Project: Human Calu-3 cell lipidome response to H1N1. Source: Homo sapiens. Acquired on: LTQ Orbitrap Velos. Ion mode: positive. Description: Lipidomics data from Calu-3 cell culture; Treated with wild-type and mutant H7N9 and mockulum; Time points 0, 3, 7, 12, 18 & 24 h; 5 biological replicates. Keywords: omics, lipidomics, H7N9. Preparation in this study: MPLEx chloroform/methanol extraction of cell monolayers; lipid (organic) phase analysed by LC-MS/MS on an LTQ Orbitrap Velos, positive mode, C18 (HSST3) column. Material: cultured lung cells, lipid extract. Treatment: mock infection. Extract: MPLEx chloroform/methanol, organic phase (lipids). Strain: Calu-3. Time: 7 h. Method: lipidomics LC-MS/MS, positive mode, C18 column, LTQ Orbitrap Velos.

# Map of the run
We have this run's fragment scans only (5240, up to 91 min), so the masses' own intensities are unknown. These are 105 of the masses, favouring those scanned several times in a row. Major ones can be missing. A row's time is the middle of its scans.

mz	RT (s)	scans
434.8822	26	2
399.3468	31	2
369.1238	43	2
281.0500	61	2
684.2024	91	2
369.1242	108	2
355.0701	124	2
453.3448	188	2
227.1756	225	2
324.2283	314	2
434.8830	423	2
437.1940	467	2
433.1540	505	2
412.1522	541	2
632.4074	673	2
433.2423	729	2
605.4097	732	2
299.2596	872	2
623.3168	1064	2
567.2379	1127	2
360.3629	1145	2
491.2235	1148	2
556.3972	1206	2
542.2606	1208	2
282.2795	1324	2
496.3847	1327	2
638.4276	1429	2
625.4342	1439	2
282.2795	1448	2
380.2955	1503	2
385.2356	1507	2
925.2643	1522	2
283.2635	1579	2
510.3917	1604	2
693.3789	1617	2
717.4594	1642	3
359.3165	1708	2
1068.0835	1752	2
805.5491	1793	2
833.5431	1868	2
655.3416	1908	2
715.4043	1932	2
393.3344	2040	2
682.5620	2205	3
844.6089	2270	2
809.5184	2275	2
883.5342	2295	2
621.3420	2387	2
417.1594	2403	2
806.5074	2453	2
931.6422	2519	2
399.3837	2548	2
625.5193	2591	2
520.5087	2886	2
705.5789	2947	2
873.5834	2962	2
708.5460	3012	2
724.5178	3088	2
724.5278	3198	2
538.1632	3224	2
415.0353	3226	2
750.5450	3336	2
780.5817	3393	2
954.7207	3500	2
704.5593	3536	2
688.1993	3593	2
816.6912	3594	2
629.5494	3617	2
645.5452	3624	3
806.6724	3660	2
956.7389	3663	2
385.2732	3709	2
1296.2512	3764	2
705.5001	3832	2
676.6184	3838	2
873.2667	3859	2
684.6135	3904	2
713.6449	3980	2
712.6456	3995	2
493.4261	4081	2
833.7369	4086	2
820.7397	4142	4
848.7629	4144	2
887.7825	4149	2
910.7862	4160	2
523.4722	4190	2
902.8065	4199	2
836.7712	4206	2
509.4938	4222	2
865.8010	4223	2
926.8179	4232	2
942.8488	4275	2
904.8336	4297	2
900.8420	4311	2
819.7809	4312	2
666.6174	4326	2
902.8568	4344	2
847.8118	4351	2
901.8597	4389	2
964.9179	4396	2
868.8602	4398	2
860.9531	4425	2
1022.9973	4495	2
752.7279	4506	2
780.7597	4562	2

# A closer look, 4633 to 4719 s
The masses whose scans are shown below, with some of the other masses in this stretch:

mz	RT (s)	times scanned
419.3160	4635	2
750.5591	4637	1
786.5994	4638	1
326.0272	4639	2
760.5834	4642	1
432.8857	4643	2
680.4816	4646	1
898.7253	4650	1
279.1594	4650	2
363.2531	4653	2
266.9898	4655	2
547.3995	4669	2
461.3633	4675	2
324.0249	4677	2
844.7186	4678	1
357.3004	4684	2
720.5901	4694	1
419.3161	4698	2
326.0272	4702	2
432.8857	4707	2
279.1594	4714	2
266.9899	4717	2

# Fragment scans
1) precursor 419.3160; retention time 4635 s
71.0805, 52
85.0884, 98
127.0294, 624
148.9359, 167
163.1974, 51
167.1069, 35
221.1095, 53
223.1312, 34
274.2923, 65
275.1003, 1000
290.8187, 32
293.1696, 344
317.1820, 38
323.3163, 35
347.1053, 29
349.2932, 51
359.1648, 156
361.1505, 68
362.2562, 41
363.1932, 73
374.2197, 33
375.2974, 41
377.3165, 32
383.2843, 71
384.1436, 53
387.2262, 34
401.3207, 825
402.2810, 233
Tentative composition C26H43O4+. A better scan would help confirm this. Some main peaks are unassigned, so the spectrum may be mixed.

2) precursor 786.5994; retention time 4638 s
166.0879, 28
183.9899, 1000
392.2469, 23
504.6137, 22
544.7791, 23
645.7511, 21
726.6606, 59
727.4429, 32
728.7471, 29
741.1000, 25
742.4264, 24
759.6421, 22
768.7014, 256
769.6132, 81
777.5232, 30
Tentative composition C44H85NO8P+. A better scan would help confirm this.

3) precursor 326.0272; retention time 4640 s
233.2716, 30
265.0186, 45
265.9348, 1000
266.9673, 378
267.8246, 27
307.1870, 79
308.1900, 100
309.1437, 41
Reads as inorganic or metal-containing ion. A better scan would help confirm this.

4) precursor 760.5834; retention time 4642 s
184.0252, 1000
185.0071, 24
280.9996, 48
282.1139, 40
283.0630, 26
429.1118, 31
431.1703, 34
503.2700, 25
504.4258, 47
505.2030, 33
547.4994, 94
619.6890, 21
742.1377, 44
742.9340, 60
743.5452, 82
Tentative composition C42H83NO8P+. A better scan would help confirm this.

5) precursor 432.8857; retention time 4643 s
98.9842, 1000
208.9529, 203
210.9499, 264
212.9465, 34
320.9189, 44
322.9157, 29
Reads as inorganic or metal-containing ion.

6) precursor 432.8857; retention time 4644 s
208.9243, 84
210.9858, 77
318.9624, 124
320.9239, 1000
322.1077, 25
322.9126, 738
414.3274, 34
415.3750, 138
Reads as inorganic or metal-containing ion. A better scan would help confirm this.

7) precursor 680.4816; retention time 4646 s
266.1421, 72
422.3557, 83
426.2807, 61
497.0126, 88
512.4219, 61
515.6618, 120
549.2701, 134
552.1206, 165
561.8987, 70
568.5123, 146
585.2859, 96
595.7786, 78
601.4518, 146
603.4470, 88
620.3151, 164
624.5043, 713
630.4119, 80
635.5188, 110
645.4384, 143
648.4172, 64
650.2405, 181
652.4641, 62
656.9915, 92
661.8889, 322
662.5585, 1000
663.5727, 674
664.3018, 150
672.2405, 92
Tentative composition C42H67NO4P+. This ion alone may not settle the call.

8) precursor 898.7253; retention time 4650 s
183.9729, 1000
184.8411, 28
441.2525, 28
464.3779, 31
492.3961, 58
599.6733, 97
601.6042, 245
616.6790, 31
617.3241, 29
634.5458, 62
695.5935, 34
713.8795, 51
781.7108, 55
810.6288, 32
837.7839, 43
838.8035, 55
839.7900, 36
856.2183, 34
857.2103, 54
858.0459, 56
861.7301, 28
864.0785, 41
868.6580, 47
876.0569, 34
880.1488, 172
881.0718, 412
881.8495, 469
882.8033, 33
Tentative composition C52H101NO8P+. A better scan would help confirm this. Some main peaks are unassigned, so the spectrum may be mixed.

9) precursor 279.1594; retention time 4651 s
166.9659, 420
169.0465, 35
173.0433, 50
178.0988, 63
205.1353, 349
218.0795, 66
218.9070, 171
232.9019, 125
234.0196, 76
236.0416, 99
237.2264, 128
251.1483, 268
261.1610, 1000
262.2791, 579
The ion is C16H23O4+. A better scan would help confirm this. Some main peaks are unassigned, so the spectrum may be mixed.

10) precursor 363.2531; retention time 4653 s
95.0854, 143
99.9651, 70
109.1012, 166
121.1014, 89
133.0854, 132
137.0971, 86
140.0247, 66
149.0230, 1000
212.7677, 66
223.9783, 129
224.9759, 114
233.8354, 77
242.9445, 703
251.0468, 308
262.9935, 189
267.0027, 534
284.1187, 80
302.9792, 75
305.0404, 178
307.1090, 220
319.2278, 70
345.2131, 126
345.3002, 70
Tentatively Diheptyl phthalate, CCCCCCCOC(=O)c1ccccc1C(=O)OCCCCCCC or a related isomer (C22H34O4, [M+H]+).

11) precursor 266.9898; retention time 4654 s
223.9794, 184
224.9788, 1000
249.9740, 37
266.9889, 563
Reads as inorganic or metal-containing ion.

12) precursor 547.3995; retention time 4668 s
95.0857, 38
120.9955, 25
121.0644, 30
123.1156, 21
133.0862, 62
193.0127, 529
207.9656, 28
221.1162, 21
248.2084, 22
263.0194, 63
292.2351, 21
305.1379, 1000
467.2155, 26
Likely formula C33H54O6 ([M+H]+, ion C33H55O6+). Likely class: Benzene and substituted derivatives.
Possible structures for C33H54O6 [M+H]+ (probability):
- Tris(2-ethylhexyl)trimellitate, CCCCC(CC)COC(=O)c1ccc(C(=O)OCC(CC)CCCC)c(C(=O)OCC(CC)CCCC)c1 25%
- trioctyl benzene-1,2,4-tricarboxylate, CCCCCCCCOC(=O)c1ccc(C(=O)OCCCCCCCC)c(C(=O)OCCCCCCCC)c1 19%
- tris(6-methylheptyl) benzene-1,2,4-tricarboxylate, CC(C)CCCCCOC(=O)c1ccc(C(=O)OCCCCCC(C)C)c(C(=O)OCCCCCC(C)C)c1 5%
- something else 51%
Fragment ions:
- 305.1379 C17H21O5+
- 193.0127 C9H5O5+

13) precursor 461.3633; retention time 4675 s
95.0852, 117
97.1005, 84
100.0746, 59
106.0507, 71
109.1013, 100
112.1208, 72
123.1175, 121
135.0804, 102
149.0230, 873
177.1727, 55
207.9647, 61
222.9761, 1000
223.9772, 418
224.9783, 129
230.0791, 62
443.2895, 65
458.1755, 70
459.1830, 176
Low-mass fragments fit 135.0804 C9H11O+, 123.1175 C9H15+, 109.1013 C8H13+, 97.1005 C7H13+, 95.0852 C7H11+. No confident formula. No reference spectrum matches.

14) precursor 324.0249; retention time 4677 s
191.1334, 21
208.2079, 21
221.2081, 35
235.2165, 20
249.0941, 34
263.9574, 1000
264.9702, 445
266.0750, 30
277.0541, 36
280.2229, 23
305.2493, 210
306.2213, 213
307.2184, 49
Reads as inorganic or metal-containing ion.

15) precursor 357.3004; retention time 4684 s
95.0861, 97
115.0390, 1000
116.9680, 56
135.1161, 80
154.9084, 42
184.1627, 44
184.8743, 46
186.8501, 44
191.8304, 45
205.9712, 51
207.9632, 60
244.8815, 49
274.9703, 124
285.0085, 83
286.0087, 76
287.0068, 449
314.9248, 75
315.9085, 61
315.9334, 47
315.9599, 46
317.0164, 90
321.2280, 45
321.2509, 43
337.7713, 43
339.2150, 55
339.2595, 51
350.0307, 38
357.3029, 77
Likely formula C21H40O4 ([M+H]+, ion C21H41O4+).
Fragment ions:
- 357.3029 C21H41O4+ precursor
- 135.1161 C10H15+
- 115.0390 C5H7O3+
- 95.0861 C7H11+

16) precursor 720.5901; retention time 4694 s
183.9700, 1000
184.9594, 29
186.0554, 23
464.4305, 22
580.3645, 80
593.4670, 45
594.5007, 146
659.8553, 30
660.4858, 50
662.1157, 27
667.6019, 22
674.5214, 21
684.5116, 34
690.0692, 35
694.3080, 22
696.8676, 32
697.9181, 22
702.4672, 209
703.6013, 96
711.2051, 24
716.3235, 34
Tentative composition C40H83NO7P+.

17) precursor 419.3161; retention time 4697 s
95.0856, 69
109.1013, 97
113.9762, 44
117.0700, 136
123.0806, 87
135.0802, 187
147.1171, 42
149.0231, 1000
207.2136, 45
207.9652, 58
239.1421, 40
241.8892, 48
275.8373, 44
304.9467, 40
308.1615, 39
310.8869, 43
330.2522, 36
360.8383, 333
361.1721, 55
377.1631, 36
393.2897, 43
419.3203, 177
Likely formula C26H42O4 ([M+H]+, ion C26H43O4+). Likely class: Benzene and substituted derivatives.
Fragment ions:
- 419.3203 C26H43O4+ precursor
- 149.0231 C8H5O3+
- 147.1171 C11H15+
- 135.0802 C9H11O+
- 123.0806 C8H11O+
- 117.0700 C9H9+
- 109.1013 C8H13+
- 95.0856 C7H11+

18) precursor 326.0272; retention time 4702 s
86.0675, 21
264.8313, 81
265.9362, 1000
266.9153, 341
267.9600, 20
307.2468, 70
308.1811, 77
Reads as inorganic or metal-containing ion. A better scan would help confirm this.

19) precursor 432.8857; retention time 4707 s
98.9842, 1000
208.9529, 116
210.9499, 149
Reads as inorganic or metal-containing ion.

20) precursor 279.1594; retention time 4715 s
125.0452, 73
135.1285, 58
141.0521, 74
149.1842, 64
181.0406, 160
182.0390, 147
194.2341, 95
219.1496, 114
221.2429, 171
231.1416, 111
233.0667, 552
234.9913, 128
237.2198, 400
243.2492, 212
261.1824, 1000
The ion is C16H23O4+. A better scan would help confirm this. Some main peaks are unassigned, so the spectrum may be mixed.

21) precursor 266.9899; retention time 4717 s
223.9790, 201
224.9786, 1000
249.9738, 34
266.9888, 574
Reads as inorganic or metal-containing ion.

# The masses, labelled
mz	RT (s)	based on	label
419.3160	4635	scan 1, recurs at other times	tentatively C26H43O4+ (the spectrum may be mixed) (perhaps background, or a peak's tail)
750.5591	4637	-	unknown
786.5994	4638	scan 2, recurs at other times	tentatively C44H85NO8P+ (perhaps background, or a peak's tail)
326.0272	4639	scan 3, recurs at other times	probably an inorganic or metal-containing ion (perhaps background, or a peak's tail)
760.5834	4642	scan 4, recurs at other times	tentatively C42H83NO8P+ (perhaps background, or a peak's tail)
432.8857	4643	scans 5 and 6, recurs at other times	probably an inorganic or metal-containing ion (perhaps background, or a peak's tail)
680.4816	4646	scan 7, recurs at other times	tentatively C42H67NO4P+ (perhaps background, or a peak's tail)
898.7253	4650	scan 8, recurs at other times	tentatively C52H101NO8P+ (the spectrum may be mixed) (perhaps background, or a peak's tail)
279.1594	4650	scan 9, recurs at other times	probably C16H23O4+ (the spectrum may be mixed) (perhaps background, or a peak's tail)
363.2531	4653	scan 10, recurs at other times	tentatively Diheptyl phthalate or an isomer, C22H34O4 [M+H]+, usually a lab contaminant (perhaps background, or a peak's tail)
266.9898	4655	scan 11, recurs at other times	probably an inorganic or metal-containing ion (perhaps background, or a peak's tail)
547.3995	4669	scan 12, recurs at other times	probably C33H54O6 [M+H]+ (perhaps background, or a peak's tail)
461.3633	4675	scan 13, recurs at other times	unknown (perhaps background, or a peak's tail)
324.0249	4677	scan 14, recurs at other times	probably an inorganic or metal-containing ion (perhaps background, or a peak's tail)
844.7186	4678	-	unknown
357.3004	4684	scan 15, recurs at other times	probably C21H40O4 [M+H]+ (perhaps background, or a peak's tail)
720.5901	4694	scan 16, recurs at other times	tentatively C40H83NO7P+ (perhaps background, or a peak's tail)
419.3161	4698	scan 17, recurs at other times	probably C26H42O4 [M+H]+ (perhaps background, or a peak's tail)
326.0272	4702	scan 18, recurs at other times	probably an inorganic or metal-containing ion (perhaps background, or a peak's tail)
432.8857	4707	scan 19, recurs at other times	probably an inorganic or metal-containing ion (perhaps background, or a peak's tail)
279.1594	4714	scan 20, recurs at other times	probably C16H23O4+ (the spectrum may be mixed) (perhaps background, or a peak's tail)
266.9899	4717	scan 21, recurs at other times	probably an inorganic or metal-containing ion (perhaps background, or a peak's tail)